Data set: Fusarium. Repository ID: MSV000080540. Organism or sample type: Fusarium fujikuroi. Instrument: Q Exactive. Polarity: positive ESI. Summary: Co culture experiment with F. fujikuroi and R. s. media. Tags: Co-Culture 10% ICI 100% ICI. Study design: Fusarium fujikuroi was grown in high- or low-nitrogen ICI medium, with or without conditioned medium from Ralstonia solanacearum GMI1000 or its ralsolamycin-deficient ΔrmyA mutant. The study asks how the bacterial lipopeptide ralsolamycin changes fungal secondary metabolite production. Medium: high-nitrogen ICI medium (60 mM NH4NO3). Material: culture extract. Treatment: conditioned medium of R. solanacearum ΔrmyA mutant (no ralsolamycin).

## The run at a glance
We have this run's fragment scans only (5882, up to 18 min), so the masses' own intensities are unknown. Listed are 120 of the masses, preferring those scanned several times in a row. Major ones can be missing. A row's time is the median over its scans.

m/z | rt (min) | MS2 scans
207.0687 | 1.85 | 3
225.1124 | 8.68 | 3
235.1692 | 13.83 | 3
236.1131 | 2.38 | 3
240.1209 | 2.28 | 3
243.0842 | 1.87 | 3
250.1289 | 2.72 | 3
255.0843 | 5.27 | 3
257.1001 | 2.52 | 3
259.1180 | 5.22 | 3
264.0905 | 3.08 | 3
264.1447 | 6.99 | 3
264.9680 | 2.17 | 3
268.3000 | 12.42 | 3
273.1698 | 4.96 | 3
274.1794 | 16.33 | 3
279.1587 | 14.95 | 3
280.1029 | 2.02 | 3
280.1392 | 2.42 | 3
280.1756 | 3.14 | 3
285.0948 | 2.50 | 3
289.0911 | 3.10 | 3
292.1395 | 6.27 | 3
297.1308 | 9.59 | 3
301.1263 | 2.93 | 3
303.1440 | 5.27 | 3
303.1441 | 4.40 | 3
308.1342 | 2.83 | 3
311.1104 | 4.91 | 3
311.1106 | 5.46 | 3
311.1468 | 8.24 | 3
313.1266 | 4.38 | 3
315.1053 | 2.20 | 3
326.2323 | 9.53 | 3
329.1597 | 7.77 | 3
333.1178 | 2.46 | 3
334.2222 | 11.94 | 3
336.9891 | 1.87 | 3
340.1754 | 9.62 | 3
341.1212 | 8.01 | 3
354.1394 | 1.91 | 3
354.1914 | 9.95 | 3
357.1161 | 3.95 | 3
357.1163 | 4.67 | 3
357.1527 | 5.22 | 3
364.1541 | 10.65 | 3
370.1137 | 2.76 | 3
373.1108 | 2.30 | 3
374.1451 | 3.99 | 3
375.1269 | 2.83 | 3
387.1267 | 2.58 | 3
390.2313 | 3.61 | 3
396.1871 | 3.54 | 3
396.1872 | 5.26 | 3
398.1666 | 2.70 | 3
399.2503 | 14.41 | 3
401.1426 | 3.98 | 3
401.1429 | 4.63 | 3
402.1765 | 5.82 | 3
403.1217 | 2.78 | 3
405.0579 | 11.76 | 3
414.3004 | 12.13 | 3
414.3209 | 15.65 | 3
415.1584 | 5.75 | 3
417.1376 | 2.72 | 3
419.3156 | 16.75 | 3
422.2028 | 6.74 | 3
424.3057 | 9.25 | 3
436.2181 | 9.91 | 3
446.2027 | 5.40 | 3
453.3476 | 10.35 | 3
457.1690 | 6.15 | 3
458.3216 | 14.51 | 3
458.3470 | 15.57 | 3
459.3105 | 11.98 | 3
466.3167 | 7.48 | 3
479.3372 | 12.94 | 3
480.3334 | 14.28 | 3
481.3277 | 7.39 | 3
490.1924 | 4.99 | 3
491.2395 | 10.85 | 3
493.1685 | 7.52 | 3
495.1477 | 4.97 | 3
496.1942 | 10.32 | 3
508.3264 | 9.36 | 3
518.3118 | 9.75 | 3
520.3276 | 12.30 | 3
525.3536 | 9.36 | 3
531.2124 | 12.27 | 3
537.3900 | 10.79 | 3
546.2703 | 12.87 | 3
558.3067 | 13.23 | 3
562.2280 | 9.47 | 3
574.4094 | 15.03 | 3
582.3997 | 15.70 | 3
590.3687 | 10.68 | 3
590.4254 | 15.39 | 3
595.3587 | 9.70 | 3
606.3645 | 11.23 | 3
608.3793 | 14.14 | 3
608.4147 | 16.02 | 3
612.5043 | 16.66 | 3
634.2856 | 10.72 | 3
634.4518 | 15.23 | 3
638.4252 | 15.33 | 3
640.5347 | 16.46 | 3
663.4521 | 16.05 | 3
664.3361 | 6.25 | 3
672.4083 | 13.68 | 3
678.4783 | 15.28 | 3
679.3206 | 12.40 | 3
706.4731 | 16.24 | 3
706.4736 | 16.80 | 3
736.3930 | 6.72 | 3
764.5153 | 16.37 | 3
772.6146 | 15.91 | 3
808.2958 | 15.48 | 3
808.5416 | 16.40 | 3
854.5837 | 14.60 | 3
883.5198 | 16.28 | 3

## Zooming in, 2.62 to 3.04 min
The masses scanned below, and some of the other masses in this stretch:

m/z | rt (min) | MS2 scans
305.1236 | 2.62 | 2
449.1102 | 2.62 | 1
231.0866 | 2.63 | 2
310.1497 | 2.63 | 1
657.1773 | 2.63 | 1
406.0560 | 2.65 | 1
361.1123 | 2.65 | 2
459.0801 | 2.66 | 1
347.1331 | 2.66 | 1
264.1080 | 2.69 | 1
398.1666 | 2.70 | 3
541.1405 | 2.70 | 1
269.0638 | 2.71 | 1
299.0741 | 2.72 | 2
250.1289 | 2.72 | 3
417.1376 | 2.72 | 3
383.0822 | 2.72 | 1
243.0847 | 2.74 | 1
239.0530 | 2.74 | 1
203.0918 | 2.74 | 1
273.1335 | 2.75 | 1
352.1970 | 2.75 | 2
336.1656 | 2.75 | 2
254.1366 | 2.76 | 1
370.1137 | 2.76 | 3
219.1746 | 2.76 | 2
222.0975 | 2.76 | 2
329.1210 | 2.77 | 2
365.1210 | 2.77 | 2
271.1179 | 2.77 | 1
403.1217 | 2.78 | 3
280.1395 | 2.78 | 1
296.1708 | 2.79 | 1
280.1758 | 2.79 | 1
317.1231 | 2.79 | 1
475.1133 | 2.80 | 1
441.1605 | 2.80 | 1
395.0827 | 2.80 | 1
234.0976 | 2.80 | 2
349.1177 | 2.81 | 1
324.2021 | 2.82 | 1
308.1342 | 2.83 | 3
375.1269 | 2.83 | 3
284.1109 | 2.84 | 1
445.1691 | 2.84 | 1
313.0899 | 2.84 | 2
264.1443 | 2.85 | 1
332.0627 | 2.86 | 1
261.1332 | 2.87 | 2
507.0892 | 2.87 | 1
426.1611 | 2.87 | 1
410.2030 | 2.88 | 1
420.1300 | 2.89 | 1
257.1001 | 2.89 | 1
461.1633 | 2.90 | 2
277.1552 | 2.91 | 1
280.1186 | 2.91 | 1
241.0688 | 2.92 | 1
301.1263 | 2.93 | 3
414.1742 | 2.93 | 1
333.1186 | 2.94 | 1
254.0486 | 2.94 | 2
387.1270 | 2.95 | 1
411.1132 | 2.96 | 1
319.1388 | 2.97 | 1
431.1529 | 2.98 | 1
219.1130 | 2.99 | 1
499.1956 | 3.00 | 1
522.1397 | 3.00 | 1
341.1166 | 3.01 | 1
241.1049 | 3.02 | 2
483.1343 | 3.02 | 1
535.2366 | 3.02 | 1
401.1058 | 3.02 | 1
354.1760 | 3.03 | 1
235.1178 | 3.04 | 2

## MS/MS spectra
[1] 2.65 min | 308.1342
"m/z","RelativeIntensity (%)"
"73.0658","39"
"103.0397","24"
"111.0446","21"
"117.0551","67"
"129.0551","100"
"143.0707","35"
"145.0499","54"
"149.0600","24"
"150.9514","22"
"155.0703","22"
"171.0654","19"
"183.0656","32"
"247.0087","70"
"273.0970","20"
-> Ion C12H22NO8+, likely [M+NH4]+ of C12H18O8; structure open. Estimated probability 0.97.

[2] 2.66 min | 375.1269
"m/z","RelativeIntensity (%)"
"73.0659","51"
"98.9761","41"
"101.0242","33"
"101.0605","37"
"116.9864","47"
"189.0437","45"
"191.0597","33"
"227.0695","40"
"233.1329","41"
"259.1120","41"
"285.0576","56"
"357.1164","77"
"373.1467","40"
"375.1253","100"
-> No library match. No confident formula. Losses from the precursor: H2O to 357.1164. Small ions: 101.0605 C5H9O2+, 101.0242 C4H5O3+, 73.0659 C4H9O+.

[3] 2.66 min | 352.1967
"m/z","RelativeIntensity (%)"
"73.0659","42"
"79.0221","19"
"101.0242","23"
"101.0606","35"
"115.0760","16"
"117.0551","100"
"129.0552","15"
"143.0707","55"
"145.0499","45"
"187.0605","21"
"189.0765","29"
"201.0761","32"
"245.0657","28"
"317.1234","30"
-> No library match. No confident formula. Small ions: 117.0551 C5H9O3+, 101.0606 C5H9O2+, 101.0242 C4H5O3+, 73.0659 C4H9O+.

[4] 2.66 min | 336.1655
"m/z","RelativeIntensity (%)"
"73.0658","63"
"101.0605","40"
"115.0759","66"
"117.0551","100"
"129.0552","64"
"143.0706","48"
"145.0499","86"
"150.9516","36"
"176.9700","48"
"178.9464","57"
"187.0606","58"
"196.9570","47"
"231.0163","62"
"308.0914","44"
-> Best ion formula, uncertain: C14H26NO8+. Estimated probability 0.72.

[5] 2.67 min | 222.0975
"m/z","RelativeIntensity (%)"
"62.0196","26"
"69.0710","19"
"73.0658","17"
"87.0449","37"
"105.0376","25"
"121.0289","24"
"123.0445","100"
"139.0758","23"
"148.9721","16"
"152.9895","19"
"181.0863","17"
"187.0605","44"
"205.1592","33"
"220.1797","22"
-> Best ion formula, uncertain: C8H16NO6+. Estimated probability 0.69.

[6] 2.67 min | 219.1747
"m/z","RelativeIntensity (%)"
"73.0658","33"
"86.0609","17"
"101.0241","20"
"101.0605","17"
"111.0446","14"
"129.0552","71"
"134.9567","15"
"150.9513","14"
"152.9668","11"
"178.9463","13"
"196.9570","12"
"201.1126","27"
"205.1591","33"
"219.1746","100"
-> Best ion formula, uncertain: C15H23O+. This scan alone may not settle the call. Much of the strong signal is not assigned to this ion.

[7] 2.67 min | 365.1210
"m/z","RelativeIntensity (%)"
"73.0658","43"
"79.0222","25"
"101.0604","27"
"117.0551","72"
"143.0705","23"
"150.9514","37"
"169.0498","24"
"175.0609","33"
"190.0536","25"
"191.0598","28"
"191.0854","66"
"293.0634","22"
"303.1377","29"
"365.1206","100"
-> Best ion formula, uncertain: C16H22NaO8+. Estimated probability 0.72.

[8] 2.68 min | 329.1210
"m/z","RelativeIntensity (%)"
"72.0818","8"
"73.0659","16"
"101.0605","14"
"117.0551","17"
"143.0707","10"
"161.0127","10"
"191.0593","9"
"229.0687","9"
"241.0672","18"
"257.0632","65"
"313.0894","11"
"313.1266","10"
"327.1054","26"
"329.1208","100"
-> Best ion formula, uncertain: C13H22NaO8+. Estimated probability 0.53.

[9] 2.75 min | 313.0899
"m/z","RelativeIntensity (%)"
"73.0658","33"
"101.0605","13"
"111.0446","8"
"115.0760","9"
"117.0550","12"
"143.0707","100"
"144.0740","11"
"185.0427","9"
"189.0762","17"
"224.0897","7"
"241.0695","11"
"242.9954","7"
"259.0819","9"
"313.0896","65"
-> Comes out with scan 1, and the two masses fit one molecule, C12H18O8, as [M+NH4]+ there and [M+Na]+ here. So this ion is probably C12H18NaO8+.

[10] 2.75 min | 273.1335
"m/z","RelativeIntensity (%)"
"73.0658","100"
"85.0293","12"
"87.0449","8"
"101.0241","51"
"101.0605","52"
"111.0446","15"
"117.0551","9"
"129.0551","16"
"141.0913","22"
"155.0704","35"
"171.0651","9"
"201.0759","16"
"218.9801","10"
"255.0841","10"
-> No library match. Formula candidates: C13H21O6+, score 0.80. If right, neutral C13H20O6, [M+H]+. Losses from the precursor: C5H8O4 to 141.0913. Small ions: 117.0551 C5H9O3+, 101.0605 C5H9O2+, 101.0241 C4H5O3+, 85.0293 C4H5O2+, 73.0658 C4H9O+.

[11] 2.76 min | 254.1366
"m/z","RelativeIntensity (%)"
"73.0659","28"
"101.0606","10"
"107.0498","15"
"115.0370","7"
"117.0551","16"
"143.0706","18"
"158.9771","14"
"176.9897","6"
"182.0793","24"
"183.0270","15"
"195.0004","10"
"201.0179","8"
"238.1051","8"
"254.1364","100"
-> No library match. No confident formula. Small ions: 117.0551 C5H9O3+, 101.0606 C5H9O2+, 73.0659 C4H9O+.

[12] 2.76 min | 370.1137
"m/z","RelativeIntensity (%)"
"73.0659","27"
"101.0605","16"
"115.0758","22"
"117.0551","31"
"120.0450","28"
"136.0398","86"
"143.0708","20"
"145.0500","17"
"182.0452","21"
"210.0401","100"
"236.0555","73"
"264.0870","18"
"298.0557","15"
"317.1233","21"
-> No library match. Formula candidates: C16H20NO9+, score 0.71; C17H24NO4S2+, score 0.22. Small ions: 117.0551 C5H9O3+, 101.0605 C5H9O2+, 73.0659 C4H9O+.

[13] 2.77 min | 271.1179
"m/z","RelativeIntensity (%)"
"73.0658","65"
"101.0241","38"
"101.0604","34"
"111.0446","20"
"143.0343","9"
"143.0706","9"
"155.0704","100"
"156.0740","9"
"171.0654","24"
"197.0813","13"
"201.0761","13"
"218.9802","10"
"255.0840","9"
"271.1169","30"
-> Best ion formula, uncertain: C13H19O6+. This ion alone may not settle the call. Estimated probability 0.72.

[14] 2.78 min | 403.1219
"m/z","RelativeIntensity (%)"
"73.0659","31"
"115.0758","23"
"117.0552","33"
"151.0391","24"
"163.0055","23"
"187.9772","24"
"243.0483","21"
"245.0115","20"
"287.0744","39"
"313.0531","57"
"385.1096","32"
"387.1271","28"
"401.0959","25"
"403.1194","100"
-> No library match. Formula candidates: C21H21ClFN2O3+, score 0.89. If right, neutral C21H20ClFN2O3, [M+H]+. Small ions: 117.0552 C5H9O3+, 73.0659 C4H9O+.

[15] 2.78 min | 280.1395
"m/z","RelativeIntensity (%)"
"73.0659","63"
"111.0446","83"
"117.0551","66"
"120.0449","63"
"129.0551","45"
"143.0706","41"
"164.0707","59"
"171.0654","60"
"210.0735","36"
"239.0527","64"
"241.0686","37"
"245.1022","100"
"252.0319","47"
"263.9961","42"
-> Best ion formula, uncertain: C11H22NO7+. This scan alone may not settle the call. Estimated probability 0.87.

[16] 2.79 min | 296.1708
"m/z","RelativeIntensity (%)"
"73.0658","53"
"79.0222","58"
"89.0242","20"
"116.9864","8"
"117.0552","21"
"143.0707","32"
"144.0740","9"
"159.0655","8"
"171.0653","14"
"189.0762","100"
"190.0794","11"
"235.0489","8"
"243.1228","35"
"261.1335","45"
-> Ion C12H26NO7+, likely [M+NH4]+ of C12H22O7; structure open. Estimated probability 0.84.

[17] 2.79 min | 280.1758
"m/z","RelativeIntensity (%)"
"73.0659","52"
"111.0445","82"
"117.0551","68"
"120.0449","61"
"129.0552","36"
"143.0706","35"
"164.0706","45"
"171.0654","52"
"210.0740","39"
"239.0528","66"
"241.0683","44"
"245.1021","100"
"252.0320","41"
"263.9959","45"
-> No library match. No confident formula. Small ions: 117.0551 C5H9O3+, 73.0659 C4H9O+.

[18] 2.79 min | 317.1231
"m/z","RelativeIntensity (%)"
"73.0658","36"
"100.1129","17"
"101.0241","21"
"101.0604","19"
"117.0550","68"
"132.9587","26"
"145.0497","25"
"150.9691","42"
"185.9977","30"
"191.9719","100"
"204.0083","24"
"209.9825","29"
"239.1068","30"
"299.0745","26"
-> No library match. No confident formula. Small ions: 117.0550 C5H9O3+, 101.0604 C5H9O2+, 101.0241 C4H5O3+, 100.1129 C6H14N+, 73.0658 C4H9O+.

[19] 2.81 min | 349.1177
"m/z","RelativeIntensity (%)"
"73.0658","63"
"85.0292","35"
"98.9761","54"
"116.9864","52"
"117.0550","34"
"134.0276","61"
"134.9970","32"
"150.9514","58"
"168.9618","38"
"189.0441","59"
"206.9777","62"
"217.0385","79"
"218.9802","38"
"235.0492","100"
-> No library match. No confident formula. Small ions: 117.0550 C5H9O3+, 85.0292 C4H5O2+, 73.0658 C4H9O+.

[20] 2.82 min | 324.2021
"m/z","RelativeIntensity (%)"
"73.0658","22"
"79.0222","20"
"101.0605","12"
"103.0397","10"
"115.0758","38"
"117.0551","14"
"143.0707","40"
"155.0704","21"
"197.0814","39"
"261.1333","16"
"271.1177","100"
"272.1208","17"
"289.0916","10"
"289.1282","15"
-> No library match. No confident formula. Small ions: 117.0551 C5H9O3+, 103.0397 C4H7O3+, 101.0605 C5H9O2+, 73.0658 C4H9O+.

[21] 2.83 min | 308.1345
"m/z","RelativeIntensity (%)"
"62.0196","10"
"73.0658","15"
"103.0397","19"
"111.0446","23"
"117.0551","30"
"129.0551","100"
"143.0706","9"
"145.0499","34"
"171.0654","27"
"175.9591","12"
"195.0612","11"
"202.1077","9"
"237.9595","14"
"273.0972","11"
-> Ion C12H22NO8+, likely [M+NH4]+ of C12H18O8; structure open. Estimated probability 0.77.

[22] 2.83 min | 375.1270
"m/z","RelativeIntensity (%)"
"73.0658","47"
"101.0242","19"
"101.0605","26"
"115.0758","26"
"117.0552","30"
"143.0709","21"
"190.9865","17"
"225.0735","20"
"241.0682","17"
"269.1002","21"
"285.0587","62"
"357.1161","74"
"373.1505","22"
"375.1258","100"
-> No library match. Formula candidates: C15H20N4NaO6+, score 0.16. Small ions: 117.0552 C5H9O3+, 101.0605 C5H9O2+, 101.0242 C4H5O3+, 73.0658 C4H9O+.

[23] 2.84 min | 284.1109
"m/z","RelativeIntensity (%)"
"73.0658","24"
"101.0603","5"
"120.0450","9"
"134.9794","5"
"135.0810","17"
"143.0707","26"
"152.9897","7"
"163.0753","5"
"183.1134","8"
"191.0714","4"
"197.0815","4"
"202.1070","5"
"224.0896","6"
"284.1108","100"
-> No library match. Formula candidates: C13H18NO6+, score 0.13. Losses from the precursor: C2H4O2 to 224.0896. Small ions: 73.0658 C4H9O+.

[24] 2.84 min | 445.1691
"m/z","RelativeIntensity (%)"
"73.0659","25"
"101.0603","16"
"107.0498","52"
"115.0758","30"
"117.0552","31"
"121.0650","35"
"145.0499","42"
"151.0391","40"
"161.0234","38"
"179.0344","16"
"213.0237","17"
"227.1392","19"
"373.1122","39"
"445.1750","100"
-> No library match. No confident formula. Losses from the precursor: C12H20O10 to 121.0650. Small ions: 117.0552 C5H9O3+, 73.0659 C4H9O+.

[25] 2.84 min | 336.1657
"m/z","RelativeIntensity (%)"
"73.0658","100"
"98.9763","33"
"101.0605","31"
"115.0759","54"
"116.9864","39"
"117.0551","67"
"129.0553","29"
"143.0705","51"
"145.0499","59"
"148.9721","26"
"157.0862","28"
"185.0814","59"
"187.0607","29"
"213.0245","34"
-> Best ion formula, uncertain: C14H26NO8+. This scan alone may not settle the call. Estimated probability 0.68.

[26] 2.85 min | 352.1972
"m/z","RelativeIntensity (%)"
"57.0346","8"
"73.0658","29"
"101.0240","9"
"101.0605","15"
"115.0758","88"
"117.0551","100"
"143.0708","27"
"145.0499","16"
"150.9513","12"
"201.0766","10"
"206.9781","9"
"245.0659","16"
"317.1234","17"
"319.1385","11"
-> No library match. Formula candidates: C15H30NO8+, score 0.46. Small ions: 117.0551 C5H9O3+, 101.0605 C5H9O2+, 101.0240 C4H5O3+, 73.0658 C4H9O+, 57.0346 C3H5O+.

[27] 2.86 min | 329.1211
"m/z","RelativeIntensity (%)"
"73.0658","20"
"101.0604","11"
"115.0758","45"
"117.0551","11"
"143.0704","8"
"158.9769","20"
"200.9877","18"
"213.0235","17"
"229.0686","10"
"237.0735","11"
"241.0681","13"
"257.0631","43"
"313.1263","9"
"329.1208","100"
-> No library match. Formula candidates: C13H22NaO8+, score 0.17. Small ions: 117.0551 C5H9O3+, 101.0604 C5H9O2+, 73.0658 C4H9O+.

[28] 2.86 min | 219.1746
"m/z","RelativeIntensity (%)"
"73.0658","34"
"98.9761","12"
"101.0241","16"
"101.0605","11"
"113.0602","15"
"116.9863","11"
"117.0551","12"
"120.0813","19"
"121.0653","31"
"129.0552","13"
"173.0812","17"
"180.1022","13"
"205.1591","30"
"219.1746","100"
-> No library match. No confident formula. Small ions: 73.0658 C4H9O+.

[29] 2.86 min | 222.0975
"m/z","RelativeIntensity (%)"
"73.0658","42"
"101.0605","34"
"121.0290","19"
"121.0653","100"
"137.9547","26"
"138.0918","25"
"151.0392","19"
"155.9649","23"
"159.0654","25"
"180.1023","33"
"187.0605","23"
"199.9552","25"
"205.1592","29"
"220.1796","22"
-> Best ion formula, uncertain: C8H16NO6+.

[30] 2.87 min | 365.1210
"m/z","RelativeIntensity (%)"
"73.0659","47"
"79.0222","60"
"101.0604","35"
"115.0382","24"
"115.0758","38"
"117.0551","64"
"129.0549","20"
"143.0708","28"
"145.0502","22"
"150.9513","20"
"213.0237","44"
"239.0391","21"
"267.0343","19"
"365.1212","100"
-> Best ion formula, uncertain: C16H22NaO8+. This scan alone may not settle the call. Estimated probability 0.68.

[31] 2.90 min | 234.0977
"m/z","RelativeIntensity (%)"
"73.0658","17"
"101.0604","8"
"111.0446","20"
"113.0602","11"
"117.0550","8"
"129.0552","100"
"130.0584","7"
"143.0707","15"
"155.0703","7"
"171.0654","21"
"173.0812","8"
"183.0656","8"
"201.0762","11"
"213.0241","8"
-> Ion C9H16NO6+, likely [M+NH4]+ of C9H12O6; structure open. Estimated probability 0.89.

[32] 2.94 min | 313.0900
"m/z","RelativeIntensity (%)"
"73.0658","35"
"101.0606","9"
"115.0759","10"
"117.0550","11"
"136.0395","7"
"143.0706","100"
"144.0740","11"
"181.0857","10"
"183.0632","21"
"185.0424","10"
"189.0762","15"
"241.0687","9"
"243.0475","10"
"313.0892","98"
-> This mass peaks at the same time as that of scan 1, and the two masses fit one molecule, C12H18O8, as [M+NH4]+ there and [M+Na]+ here. The ion is then C12H18NaO8+.

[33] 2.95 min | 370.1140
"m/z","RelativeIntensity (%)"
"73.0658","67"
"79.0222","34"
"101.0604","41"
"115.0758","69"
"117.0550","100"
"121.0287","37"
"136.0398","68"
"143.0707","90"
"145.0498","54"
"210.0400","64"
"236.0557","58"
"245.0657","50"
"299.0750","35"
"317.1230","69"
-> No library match. Formula candidates: C16H20NO9+, score 0.65. Small ions: 117.0550 C5H9O3+, 101.0604 C5H9O2+, 73.0658 C4H9O+.

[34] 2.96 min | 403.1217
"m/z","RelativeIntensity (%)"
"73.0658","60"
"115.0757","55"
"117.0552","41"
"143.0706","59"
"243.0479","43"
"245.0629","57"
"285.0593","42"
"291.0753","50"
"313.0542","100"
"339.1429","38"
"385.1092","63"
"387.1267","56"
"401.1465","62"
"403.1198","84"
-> Best ion formula, uncertain: C15H24NaO11+. This ion alone may not settle the call. Estimated probability 0.69.

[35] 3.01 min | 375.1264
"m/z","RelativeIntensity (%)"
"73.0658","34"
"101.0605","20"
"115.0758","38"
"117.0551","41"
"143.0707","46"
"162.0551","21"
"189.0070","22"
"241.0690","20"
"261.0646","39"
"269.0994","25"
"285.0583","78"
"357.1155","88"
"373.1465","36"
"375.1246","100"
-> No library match. No confident formula. Losses from the precursor: H2O to 357.1155. Small ions: 117.0551 C5H9O3+, 101.0605 C5H9O2+, 73.0658 C4H9O+.

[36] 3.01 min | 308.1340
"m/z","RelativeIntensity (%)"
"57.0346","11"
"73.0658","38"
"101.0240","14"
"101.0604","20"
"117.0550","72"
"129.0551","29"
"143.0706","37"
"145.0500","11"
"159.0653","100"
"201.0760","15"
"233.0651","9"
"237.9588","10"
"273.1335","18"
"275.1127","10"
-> Ion C12H22NO8+, likely [M+NH4]+ of C12H18O8; structure open. Estimated probability 0.72.

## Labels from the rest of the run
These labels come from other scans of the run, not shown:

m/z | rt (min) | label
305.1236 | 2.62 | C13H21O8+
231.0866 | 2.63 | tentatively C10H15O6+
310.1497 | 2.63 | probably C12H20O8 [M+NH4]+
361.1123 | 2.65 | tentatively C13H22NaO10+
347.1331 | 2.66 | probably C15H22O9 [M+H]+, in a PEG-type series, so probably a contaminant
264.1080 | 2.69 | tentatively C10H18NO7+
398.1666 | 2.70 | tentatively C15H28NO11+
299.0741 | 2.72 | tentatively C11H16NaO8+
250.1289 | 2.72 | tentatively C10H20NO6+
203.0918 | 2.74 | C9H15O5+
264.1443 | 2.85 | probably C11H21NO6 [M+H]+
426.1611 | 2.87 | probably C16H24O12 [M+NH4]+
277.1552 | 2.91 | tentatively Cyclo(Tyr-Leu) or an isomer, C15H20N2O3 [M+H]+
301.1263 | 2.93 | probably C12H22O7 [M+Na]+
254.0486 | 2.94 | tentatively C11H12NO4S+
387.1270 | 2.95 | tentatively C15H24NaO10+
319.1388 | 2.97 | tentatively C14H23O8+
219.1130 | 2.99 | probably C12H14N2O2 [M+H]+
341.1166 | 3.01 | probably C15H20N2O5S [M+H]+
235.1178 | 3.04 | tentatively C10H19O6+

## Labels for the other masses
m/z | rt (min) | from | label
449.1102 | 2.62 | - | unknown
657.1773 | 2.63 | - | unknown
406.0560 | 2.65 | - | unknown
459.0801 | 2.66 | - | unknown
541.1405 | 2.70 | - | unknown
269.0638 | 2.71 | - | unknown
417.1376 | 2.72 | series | likely an ethoxylated polymer, in a series with steps of C2H4O
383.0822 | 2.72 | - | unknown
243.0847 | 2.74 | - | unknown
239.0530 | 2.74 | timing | probably [M+Na]+ of the molecule that gives 234.0976 (C9H12O6)
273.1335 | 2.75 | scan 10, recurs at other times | unknown (perhaps background, or a peak's tail)
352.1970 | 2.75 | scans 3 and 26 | unknown
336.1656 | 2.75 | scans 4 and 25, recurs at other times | tentatively C14H26NO8+ (perhaps background, or a peak's tail)
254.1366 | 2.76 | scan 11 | unknown
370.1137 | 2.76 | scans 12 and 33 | unknown
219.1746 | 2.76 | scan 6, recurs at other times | tentatively C15H23O+ (the spectrum may be mixed) (perhaps background, or a peak's tail)
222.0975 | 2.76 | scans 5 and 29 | tentatively C8H16NO6+
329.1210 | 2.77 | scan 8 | tentatively C13H22NaO8+
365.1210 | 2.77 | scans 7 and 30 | tentatively C16H22NaO8+
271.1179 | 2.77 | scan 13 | tentatively C13H19O6+
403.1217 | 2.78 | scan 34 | tentatively C15H24NaO11+
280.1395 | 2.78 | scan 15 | tentatively C11H22NO7+
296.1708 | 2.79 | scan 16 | probably C12H22O7 [M+NH4]+
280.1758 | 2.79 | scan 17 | unknown
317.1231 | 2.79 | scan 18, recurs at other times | unknown (perhaps background, or a peak's tail)
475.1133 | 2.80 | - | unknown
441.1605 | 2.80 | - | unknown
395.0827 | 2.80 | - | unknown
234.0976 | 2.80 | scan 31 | probably C9H12O6 [M+NH4]+
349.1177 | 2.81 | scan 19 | unknown
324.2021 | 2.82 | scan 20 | unknown
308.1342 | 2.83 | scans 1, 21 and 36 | probably C12H18O8 [M+NH4]+
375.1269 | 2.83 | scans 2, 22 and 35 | unknown
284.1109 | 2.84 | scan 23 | unknown
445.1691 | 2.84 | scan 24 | unknown
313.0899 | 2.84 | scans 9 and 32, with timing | probably [M+Na]+ of the molecule that gives 308.1342 (C12H18O8)
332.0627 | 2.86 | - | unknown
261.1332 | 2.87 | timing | probably [M+H-H2O]+ of the molecule that gives 296.1708 (C12H22O7)
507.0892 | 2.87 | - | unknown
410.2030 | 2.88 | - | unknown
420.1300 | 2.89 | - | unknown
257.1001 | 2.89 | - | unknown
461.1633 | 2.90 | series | likely an ethoxylated polymer, in a series with steps of C2H4O
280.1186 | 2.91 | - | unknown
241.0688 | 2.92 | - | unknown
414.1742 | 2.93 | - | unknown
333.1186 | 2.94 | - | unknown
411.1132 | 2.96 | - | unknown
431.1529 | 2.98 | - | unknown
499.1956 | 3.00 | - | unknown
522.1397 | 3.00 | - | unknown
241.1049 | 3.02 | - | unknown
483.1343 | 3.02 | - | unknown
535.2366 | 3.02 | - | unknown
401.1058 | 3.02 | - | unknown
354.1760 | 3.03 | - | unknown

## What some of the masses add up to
- At 2.79 min, 2 masses probably come from one molecule, C12H22O7: 296.1708 [M+NH4]+ and 261.1332 [M+H-H2O]+.
- At 2.80 min, 2 masses probably come from one molecule, C9H12O6: 234.0976 [M+NH4]+ and 239.0530 [M+Na]+.
- At 2.83 min, 2 masses probably come from one molecule, C12H18O8: 308.1342 [M+NH4]+ and 313.0899 [M+Na]+.